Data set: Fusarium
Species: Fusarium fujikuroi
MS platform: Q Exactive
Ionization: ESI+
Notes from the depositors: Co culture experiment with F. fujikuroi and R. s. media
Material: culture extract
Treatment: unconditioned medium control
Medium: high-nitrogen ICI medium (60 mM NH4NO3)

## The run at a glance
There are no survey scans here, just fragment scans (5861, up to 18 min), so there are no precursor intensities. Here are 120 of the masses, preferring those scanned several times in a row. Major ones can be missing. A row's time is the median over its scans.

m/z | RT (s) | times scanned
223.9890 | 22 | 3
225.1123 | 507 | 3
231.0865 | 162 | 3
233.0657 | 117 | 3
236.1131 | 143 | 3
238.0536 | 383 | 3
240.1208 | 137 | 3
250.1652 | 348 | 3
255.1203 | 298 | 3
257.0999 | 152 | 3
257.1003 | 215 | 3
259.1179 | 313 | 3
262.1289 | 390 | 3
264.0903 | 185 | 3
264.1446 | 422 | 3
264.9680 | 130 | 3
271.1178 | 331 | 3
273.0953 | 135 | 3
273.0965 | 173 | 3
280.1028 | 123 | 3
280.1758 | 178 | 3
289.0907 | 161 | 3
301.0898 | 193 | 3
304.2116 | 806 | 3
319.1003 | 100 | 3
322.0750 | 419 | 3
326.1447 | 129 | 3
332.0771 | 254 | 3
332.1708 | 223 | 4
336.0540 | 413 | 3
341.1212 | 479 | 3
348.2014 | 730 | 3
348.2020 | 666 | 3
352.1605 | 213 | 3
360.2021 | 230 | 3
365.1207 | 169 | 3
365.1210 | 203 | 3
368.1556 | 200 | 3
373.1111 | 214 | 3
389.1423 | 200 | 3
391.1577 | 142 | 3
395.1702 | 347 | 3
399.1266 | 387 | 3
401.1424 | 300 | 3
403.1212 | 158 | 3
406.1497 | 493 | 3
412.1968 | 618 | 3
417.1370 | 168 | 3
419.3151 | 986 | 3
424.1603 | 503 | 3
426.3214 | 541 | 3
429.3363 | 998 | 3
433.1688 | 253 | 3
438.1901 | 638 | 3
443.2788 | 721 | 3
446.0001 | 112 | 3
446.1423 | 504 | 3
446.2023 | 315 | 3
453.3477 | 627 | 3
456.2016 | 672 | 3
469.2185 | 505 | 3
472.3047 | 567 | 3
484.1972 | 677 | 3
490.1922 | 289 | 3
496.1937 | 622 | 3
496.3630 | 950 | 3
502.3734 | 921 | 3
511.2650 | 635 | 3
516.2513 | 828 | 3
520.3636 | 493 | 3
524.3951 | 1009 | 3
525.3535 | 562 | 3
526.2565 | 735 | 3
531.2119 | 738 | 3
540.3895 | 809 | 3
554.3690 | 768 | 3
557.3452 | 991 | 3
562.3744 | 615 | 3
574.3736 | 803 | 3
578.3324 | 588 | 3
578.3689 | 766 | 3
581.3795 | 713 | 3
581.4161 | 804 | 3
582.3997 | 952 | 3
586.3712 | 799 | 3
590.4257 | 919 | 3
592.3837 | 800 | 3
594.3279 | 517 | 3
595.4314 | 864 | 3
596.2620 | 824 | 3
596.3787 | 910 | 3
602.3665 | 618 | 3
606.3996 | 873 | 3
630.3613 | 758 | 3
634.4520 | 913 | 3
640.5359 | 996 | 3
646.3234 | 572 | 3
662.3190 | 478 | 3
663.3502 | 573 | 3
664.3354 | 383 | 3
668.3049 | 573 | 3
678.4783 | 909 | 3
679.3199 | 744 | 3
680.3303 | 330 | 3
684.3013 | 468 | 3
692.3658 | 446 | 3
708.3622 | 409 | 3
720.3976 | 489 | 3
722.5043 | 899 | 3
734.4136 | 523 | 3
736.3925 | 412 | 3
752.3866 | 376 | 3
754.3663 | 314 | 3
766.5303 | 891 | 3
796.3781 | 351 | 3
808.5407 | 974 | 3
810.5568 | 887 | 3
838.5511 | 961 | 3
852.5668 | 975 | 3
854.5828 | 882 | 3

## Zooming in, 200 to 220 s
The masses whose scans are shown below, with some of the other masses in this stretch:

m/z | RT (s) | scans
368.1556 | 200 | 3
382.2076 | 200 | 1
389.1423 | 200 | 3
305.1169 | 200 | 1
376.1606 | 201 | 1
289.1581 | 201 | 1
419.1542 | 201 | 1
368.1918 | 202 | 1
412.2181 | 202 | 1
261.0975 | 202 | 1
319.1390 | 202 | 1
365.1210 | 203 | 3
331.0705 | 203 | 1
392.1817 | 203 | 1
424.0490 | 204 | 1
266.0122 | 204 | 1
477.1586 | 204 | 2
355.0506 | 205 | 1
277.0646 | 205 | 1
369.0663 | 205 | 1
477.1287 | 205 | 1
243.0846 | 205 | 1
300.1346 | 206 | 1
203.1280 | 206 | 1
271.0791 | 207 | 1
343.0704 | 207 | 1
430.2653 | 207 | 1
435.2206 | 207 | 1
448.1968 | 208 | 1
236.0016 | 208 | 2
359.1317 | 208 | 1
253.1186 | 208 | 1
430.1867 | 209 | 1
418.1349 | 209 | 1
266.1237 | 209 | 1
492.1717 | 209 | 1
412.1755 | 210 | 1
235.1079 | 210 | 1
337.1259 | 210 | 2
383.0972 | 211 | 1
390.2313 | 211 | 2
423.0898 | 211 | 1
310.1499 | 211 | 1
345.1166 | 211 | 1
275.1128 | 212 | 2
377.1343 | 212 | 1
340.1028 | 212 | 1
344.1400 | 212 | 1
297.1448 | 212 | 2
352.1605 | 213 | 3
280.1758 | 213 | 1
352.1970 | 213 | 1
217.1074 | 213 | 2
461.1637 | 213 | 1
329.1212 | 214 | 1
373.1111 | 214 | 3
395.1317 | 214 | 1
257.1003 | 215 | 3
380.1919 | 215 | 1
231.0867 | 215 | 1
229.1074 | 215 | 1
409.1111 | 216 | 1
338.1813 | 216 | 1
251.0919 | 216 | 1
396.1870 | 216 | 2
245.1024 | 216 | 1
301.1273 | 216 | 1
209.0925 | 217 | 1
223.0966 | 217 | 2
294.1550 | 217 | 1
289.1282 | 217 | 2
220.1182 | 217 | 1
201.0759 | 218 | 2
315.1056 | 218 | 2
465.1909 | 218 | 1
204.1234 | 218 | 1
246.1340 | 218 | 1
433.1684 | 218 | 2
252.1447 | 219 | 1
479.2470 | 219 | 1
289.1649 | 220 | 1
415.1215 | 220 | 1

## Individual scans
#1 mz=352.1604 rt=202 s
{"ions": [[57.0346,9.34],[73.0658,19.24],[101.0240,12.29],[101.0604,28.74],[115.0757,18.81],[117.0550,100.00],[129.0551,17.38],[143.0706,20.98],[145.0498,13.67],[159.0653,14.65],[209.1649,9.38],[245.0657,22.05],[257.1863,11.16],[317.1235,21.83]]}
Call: Neutral losses: H2O + NH3 to 317.1235. Tentative formulas, best first: C14H26NO9+, score 0.74. If C14H26NO9+: fragments: 317.1235 C14H21O8+, 159.0653 C7H11O4+, 145.0498 C6H9O4+, 129.0551 C6H9O3+, 117.0550 C5H9O3+, 115.0757 C6H11O2+, 101.0604 C5H9O2+, 101.0240 C4H5O3+, 73.0658 C4H9O+, 57.0346 C3H5O+.

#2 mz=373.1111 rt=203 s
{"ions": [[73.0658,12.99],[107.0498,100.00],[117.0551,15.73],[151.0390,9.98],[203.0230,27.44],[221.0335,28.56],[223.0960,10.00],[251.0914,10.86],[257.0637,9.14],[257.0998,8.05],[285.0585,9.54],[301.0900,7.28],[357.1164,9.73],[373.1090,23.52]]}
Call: Low-mass fragments fit 117.0551 C5H9O3+, 107.0498 C7H7O+, 73.0658 C4H9O+.

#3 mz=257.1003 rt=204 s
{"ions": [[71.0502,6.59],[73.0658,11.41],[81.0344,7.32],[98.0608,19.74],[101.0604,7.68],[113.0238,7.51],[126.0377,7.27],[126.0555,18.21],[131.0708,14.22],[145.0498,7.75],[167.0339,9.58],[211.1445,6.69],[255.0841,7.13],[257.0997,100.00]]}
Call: Low-mass fragments fit 131.0708 C6H11O3+, 126.0555 C6H8NO2+, 101.0604 C5H9O2+, 98.0608 C5H8NO+, 81.0344 C5H5O+, 73.0658 C4H9O+.

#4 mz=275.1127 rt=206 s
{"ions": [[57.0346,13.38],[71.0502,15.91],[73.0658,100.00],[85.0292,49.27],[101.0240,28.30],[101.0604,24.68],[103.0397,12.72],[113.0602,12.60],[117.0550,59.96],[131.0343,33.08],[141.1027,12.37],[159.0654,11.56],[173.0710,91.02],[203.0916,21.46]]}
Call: Ion formula probably C12H19O7+. A better scan would help confirm this.
Fragment ions:
  57.0346 C3H5O+
  71.0502 C4H7O+
  73.0658 C4H9O+
  85.0292 C4H5O2+
  101.0240 C4H5O3+
  101.0604 C5H9O2+
  103.0397 C4H7O3+
  113.0602 C6H9O2+
  117.0550 C5H9O3+
  131.0343 C5H7O4+
  159.0654 C7H11O4+
  203.0916 C9H15O5+

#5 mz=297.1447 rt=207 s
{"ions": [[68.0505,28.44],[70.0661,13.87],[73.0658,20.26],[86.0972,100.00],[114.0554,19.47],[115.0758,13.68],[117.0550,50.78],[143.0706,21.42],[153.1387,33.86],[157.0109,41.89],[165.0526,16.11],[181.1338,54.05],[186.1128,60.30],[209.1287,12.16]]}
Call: Low-mass fragments fit 153.1387 C9H17N2+, 117.0550 C5H9O3+, 115.0758 C6H11O2+, 114.0554 C5H8NO2+, 86.0972 C5H12N+, 73.0658 C4H9O+. Tentative formulas, best first: C14H21N2O5+, score 0.16.

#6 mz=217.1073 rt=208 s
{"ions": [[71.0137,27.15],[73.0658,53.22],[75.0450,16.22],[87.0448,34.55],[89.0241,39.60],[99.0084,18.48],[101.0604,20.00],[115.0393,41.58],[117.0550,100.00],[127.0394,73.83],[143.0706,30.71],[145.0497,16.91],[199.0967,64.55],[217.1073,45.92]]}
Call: Ion formula probably C10H17O5+. The call may need more than this one scan.
Fragment ions:
  71.0137 C3H3O2+
  73.0658 C4H9O+
  75.0450 C3H7O2+
  87.0448 C4H7O2+
  89.0241 C3H5O3+
  99.0084 C4H3O3+
  101.0604 C5H9O2+
  115.0393 C5H7O3+
  117.0550 C5H9O3+
  127.0394 C6H7O3+
  145.0497 C6H9O4+
  199.0967 C10H15O4+
  217.1073 C10H17O5+ (precursor)

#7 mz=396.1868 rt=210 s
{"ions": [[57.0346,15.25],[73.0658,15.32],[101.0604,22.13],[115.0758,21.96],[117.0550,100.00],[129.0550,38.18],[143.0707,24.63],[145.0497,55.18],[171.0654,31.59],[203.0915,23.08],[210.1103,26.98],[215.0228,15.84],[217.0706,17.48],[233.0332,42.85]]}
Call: Low-mass fragments fit 129.0550 C6H9O3+, 117.0550 C5H9O3+, 115.0758 C6H11O2+, 101.0604 C5H9O2+, 73.0658 C4H9O+.

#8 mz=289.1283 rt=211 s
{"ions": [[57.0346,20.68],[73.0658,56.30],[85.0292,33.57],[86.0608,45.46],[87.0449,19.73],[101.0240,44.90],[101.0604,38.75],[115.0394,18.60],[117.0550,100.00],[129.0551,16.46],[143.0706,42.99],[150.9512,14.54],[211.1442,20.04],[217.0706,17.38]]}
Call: Low-mass fragments fit 129.0551 C6H9O3+, 117.0550 C5H9O3+, 115.0394 C5H7O3+, 101.0604 C5H9O2+, 101.0240 C4H5O3+, 87.0449 C4H7O2+, 86.0608 C4H8NO+, 85.0292 C4H5O2+, 73.0658 C4H9O+.

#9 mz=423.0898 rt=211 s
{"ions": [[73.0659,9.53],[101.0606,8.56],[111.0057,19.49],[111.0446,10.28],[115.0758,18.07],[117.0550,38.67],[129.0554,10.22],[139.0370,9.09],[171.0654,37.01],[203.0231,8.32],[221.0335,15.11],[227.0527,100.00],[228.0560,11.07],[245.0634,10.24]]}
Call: Low-mass fragments fit 129.0554 C6H9O3+, 117.0550 C5H9O3+, 115.0758 C6H11O2+, 111.0446 C6H7O2+, 101.0606 C5H9O2+.

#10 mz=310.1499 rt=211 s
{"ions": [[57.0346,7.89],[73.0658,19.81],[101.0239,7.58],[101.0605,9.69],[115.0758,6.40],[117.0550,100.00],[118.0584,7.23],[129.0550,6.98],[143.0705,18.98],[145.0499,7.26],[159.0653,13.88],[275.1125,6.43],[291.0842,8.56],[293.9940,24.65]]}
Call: Tentative formulas, best first: C12H24NO8+, score 0.51. The first would be C12H20O8 as [M+NH4]+. If C12H24NO8+: fragments: 275.1125 C12H19O7+, 159.0653 C7H11O4+, 145.0499 C6H9O4+, 129.0550 C6H9O3+, 117.0550 C5H9O3+, 115.0758 C6H11O2+, 101.0605 C5H9O2+, 101.0239 C4H5O3+, 73.0658 C4H9O+, 57.0346 C3H5O+.

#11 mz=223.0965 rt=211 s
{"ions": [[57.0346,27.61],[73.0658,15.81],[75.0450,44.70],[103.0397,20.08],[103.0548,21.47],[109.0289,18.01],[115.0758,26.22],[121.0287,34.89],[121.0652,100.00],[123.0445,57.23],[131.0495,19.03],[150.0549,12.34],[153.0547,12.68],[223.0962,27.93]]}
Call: Ion formula C12H15O4+; adduct and structure open.
Fragment ions:
  57.0346 C3H5O+
  73.0658 C4H9O+
  75.0450 C3H7O2+
  103.0397 C4H7O3+
  103.0548 C8H7+
  109.0289 C6H5O2+
  115.0758 C6H11O2+
  121.0287 C7H5O2+
  121.0652 C8H9O+
  123.0445 C7H7O2+
  131.0495 C9H7O+
  153.0547 C8H9O3+
  223.0962 C12H15O4+ (precursor)

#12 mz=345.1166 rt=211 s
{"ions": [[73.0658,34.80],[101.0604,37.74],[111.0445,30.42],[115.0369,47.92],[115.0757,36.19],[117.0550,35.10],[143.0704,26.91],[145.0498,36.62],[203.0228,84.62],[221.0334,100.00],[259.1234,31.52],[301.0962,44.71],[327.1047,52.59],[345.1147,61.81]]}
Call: Low-mass fragments fit 117.0550 C5H9O3+, 115.0757 C6H11O2+, 111.0445 C6H7O2+, 101.0604 C5H9O2+.

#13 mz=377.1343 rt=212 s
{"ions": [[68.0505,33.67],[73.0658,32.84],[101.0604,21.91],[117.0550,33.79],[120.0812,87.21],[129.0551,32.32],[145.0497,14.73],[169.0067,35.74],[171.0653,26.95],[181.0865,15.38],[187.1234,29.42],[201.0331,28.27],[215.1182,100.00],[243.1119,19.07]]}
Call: Low-mass fragments fit 129.0551 C6H9O3+, 120.0812 C8H10N+, 117.0550 C5H9O3+, 101.0604 C5H9O2+.

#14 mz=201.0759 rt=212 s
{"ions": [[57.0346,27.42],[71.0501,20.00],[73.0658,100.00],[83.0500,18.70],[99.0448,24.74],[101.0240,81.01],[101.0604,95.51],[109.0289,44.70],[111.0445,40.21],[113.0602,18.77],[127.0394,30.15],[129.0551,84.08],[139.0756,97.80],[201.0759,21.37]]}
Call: Ion formula probably C9H13O5+.
Fragment ions:
  57.0346 C3H5O+
  71.0501 C4H7O+
  73.0658 C4H9O+
  83.0500 C5H7O+
  99.0448 C5H7O2+
  101.0240 C4H5O3+
  101.0604 C5H9O2+
  109.0289 C6H5O2+
  111.0445 C6H7O2+
  113.0602 C6H9O2+
  127.0394 C6H7O3+
  129.0551 C6H9O3+
  139.0756 C8H11O2+
  201.0759 C9H13O5+ (precursor)

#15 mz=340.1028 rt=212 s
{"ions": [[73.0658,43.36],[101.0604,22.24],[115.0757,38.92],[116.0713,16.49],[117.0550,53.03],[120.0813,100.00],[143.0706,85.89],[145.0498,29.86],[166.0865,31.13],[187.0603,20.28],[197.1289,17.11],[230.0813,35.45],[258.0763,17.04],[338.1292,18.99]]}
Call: Ion formula probably C15H18NO8+.
Fragment ions:
  73.0658 C4H9O+
  101.0604 C5H9O2+
  115.0757 C6H11O2+
  116.0713 C5H10NO2+
  117.0550 C5H9O3+
  120.0813 C8H10N+
  145.0498 C6H9O4+
  166.0865 C9H12NO2+
  187.0603 C8H11O5+
  230.0813 C13H12NO3+
  258.0763 C14H12NO4+

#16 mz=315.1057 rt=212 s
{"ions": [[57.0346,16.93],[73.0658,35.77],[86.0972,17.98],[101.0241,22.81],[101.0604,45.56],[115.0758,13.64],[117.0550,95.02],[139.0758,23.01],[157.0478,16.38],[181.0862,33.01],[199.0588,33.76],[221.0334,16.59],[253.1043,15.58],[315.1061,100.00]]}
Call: Low-mass fragments fit 117.0550 C5H9O3+, 115.0758 C6H11O2+, 101.0604 C5H9O2+, 101.0241 C4H5O3+, 86.0972 C5H12N+.

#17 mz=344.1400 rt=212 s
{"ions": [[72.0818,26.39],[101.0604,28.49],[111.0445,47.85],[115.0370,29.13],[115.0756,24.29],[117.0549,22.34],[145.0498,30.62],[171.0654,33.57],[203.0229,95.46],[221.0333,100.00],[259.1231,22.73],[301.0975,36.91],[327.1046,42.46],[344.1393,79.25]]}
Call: Low-mass fragments fit 117.0549 C5H9O3+, 115.0756 C6H11O2+, 111.0445 C6H7O2+, 101.0604 C5H9O2+.

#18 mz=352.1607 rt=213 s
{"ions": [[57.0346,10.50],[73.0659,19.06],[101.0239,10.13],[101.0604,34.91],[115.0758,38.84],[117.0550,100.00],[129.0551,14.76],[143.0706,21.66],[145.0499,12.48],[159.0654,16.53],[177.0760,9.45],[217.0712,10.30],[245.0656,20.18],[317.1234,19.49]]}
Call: Low-mass fragments fit 129.0551 C6H9O3+, 117.0550 C5H9O3+, 115.0758 C6H11O2+, 101.0604 C5H9O2+, 101.0239 C4H5O3+. Tentative formulas, best first: C14H26NO9+, score 0.38.

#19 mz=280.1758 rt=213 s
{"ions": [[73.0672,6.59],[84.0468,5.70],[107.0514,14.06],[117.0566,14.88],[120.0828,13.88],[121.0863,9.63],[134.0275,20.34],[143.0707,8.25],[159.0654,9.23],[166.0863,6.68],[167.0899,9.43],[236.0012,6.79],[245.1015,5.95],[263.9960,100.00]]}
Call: Low-mass fragments fit 121.0863 C5H13O3+.

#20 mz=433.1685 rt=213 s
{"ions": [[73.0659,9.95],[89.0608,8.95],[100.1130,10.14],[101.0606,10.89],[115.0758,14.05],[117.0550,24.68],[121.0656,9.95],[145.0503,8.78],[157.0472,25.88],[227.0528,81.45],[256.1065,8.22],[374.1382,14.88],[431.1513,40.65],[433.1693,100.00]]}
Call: Low-mass fragments fit 121.0656 C8H9O+, 117.0550 C5H9O3+, 115.0758 C6H11O2+, 101.0606 C5H9O2+, 100.1130 C6H14N+.

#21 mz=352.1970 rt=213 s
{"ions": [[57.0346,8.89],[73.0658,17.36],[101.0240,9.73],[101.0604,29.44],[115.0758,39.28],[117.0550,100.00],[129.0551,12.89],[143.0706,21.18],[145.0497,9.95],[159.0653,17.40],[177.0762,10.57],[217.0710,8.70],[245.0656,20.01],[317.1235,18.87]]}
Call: Low-mass fragments fit 129.0551 C6H9O3+, 117.0550 C5H9O3+, 115.0758 C6H11O2+, 101.0604 C5H9O2+, 101.0240 C4H5O3+. Tentative formulas, best first: C15H30NO8+, score 0.25.

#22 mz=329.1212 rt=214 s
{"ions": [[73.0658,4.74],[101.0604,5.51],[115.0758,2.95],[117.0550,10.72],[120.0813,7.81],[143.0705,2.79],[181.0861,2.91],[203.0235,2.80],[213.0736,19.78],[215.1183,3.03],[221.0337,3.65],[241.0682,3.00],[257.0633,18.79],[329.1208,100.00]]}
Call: Low-mass fragments fit 120.0813 C8H10N+, 117.0550 C5H9O3+, 115.0758 C6H11O2+, 101.0604 C5H9O2+, 73.0658 C4H9O+.

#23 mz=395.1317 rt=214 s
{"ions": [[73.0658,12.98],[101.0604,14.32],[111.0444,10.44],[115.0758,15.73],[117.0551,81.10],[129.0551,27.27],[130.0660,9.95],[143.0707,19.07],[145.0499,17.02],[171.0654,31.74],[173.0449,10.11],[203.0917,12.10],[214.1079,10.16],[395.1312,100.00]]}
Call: Low-mass fragments fit 130.0660 C9H8N+, 129.0551 C6H9O3+, 117.0551 C5H9O3+, 115.0758 C6H11O2+, 111.0444 C6H7O2+, 101.0604 C5H9O2+.

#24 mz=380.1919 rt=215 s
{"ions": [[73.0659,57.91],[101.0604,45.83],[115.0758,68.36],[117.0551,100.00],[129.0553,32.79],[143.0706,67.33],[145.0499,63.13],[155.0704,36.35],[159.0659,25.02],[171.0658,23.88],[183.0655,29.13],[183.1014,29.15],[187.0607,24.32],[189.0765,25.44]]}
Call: Tentative formulas, best first: C16H30NO9+, score 0.66. If C16H30NO9+: peaks explained: 189.0765 C8H13O5+, 187.0607 C8H11O5+, 183.1014 C10H15O3+, 183.0655 C9H11O4+, 171.0658 C8H11O4+, 159.0659 C7H11O4+, 155.0704 C8H11O3+, 145.0499 C6H9O4+, 129.0553 C6H9O3+, 117.0551 C5H9O3+, 115.0758 C6H11O2+, 101.0604 C5H9O2+, 73.0659 C4H9O+.

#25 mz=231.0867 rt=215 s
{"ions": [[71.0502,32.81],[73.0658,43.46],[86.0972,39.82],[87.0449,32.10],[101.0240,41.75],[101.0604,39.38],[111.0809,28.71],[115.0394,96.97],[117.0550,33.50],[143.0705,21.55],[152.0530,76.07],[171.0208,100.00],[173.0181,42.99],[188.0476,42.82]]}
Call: Low-mass fragments fit 117.0550 C5H9O3+, 115.0394 C5H7O3+, 111.0809 C7H11O+, 101.0604 C5H9O2+, 101.0240 C4H5O3+, 87.0449 C4H7O2+.

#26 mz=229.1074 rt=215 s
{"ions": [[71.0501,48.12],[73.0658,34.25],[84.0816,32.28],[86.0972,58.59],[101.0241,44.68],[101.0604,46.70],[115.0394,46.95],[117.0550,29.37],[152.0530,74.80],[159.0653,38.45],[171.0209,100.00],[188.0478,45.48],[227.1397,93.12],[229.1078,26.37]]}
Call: Low-mass fragments fit 117.0550 C5H9O3+, 115.0394 C5H7O3+, 101.0604 C5H9O2+, 101.0241 C4H5O3+, 86.0972 C5H12N+, 84.0816 C5H10N+.

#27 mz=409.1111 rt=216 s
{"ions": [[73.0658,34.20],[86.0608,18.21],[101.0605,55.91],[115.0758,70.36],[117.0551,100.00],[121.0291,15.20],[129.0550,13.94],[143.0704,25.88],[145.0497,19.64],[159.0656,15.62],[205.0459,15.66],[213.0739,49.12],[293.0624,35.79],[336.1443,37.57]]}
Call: Low-mass fragments fit 129.0550 C6H9O3+, 117.0551 C5H9O3+, 115.0758 C6H11O2+, 101.0605 C5H9O2+, 86.0608 C4H8NO+. Tentative formulas, best first: C13H22N4O9P+, score 0.19.

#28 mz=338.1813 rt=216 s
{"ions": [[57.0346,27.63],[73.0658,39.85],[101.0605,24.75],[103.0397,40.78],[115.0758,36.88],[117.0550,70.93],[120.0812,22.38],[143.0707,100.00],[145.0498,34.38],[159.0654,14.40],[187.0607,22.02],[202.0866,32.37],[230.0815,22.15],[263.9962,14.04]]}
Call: Low-mass fragments fit 120.0812 C8H10N+, 117.0550 C5H9O3+, 115.0758 C6H11O2+, 103.0397 C4H7O3+, 101.0605 C5H9O2+. Tentative formulas, best first: C14H28NO8+, score 0.24.

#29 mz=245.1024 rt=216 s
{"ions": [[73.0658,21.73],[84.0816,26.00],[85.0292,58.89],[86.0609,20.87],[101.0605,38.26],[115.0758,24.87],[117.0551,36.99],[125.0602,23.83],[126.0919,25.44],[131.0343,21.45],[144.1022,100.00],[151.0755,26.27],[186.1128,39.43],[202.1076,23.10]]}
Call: Low-mass fragments fit 126.0919 C7H12NO+, 125.0602 C7H9O2+, 117.0551 C5H9O3+, 115.0758 C6H11O2+, 101.0605 C5H9O2+, 86.0609 C4H8NO+, 85.0292 C4H5O2+, 84.0816 C5H10N+.

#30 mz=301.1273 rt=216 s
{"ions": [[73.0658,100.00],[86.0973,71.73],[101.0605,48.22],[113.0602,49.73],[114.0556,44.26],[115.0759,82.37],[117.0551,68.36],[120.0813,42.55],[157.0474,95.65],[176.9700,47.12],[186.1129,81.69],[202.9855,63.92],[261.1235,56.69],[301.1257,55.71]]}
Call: Low-mass fragments fit 120.0813 C8H10N+, 117.0551 C5H9O3+, 115.0759 C6H11O2+, 114.0556 C5H8NO2+, 113.0602 C6H9O2+, 101.0605 C5H9O2+, 86.0973 C5H12N+.

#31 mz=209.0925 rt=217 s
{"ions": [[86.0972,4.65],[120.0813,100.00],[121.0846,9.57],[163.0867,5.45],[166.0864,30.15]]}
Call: Likely N-carbamoylphenylalanine, NC(=O)NC(Cc1ccccc1)C(=O)O (C10H12N2O3, [M+H]+). Class: Carboxylic acids and derivatives.
Fragment ions:
  120.0813 C8H10N+ phenylalanine immonium
  163.0867 C9H11N2O+
  166.0864 C9H12NO2+
Ranked candidates for C10H12N2O3 [M+H]+:
  N-carbamoylphenylalanine, NC(=O)NC(Cc1ccccc1)C(=O)O (75%)
  not listed (25%)

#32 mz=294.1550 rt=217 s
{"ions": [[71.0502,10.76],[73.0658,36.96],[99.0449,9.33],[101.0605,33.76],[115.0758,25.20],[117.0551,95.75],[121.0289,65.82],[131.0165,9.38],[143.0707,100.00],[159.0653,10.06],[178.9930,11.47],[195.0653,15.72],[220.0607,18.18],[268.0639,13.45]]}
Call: Low-mass fragments fit 117.0551 C5H9O3+, 115.0758 C6H11O2+, 101.0605 C5H9O2+, 99.0449 C5H7O2+.

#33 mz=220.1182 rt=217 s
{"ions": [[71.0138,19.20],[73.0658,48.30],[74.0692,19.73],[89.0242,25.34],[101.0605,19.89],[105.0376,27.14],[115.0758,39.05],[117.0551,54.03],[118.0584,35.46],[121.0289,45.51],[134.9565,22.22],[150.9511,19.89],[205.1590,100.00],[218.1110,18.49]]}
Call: Low-mass fragments fit 117.0551 C5H9O3+, 115.0758 C6H11O2+, 101.0605 C5H9O2+, 89.0242 C3H5O3+.

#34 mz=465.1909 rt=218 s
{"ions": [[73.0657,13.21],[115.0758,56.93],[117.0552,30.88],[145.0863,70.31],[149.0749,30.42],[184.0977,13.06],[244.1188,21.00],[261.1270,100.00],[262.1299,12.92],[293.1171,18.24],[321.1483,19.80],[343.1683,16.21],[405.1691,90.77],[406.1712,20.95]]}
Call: Low-mass fragments fit 145.0863 C7H13O3+, 117.0552 C5H9O3+, 115.0758 C6H11O2+, 73.0657 C4H9O+.

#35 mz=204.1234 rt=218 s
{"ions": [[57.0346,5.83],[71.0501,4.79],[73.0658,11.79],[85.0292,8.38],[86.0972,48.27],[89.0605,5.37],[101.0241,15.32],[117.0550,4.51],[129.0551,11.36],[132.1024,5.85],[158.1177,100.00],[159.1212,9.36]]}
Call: Ion formula C9H18NO4+; adduct and structure open. Class: Carboxylic acids and derivatives.
Fragment ions:
  57.0346 C3H5O+
  71.0501 C4H7O+
  73.0658 C4H9O+
  85.0292 C4H5O2+
  86.0972 C5H12N+
  89.0605 C4H9O2+
  101.0241 C4H5O3+
  117.0550 C5H9O3+
  129.0551 C6H9O3+
  132.1024 C6H14NO2+
  158.1177 C8H16NO2+

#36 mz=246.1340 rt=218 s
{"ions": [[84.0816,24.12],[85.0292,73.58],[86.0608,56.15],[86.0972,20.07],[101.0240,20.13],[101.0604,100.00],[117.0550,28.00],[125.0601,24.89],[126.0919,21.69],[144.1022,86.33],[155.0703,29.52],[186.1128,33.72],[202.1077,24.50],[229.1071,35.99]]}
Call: Fragments are those of a acylcarnitine. Mass fits CAR 4:1;O, C11H19NO5, as [M+H]+. Only the carbons, unsaturation and extra oxygens of the chain are known.
Fragment ions:
  84.0816 C5H10N+
  85.0292 C4H5O2+
  86.0608 C4H8NO+
  86.0972 C5H12N+
  101.0240 C4H5O3+
  101.0604 C5H9O2+
  117.0550 C5H9O3+
  125.0601 C7H9O2+
  126.0919 C7H12NO+
  144.1022 C7H14NO2+
  155.0703 C8H11O3+
  186.1128 C9H16NO3+
  202.1077 C9H16NO4+
  229.1071 C11H17O5+

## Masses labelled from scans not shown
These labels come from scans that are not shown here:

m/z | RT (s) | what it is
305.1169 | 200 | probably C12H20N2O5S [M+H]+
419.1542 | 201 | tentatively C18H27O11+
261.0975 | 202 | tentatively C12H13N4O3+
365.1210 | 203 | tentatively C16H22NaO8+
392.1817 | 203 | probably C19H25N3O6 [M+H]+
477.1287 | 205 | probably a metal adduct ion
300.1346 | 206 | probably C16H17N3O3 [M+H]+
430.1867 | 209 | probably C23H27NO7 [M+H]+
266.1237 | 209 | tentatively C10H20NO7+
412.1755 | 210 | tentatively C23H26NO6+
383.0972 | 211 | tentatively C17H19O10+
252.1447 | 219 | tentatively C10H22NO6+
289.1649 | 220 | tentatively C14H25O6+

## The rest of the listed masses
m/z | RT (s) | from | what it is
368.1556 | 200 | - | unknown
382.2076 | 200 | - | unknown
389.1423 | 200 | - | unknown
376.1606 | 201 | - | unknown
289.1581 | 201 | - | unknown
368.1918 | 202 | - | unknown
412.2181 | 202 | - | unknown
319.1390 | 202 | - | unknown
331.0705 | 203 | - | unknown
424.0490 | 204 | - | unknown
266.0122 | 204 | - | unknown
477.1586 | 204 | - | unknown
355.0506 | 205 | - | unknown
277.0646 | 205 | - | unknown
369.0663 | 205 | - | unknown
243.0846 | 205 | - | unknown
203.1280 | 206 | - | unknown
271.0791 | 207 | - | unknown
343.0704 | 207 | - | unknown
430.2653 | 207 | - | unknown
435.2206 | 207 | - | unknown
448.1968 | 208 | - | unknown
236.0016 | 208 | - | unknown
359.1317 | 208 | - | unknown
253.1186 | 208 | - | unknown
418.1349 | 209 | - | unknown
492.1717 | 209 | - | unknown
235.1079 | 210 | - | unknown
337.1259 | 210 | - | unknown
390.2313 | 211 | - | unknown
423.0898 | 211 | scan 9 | unknown
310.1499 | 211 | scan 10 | unknown
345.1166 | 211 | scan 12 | unknown
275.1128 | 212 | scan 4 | tentatively C12H19O7+
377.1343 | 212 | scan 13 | unknown
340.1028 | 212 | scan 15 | tentatively C15H18NO8+
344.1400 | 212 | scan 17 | unknown
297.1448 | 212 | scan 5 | unknown
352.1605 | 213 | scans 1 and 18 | unknown
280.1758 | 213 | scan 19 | unknown
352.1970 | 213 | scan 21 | unknown
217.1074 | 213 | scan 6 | tentatively C10H17O5+
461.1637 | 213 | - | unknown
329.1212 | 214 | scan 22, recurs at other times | unknown (perhaps background, or a peak's tail)
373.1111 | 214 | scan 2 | unknown
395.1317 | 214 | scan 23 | unknown
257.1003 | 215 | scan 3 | unknown
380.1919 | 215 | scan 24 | unknown
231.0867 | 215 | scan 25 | unknown
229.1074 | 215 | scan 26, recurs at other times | unknown (perhaps background, or a peak's tail)
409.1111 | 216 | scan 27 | unknown
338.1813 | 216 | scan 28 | unknown
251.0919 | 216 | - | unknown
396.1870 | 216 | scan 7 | unknown
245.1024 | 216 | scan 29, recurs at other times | unknown (perhaps background, or a peak's tail)
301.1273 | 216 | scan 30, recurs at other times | unknown (perhaps background, or a peak's tail)
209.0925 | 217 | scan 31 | likely N-carbamoylphenylalanine, C10H12N2O3 [M+H]+
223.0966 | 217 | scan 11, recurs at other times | C12H15O4+ (perhaps background, or a peak's tail)
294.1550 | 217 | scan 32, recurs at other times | unknown (perhaps background, or a peak's tail)
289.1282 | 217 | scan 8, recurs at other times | unknown (perhaps background, or a peak's tail)
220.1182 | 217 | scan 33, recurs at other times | unknown (perhaps background, or a peak's tail)
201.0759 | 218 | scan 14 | tentatively C9H13O5+
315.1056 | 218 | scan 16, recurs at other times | unknown (perhaps background, or a peak's tail)
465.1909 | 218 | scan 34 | unknown
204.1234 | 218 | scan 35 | C9H18NO4+
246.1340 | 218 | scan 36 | CAR 4:1;O, C11H19NO5 [M+H]+
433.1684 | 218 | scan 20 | unknown
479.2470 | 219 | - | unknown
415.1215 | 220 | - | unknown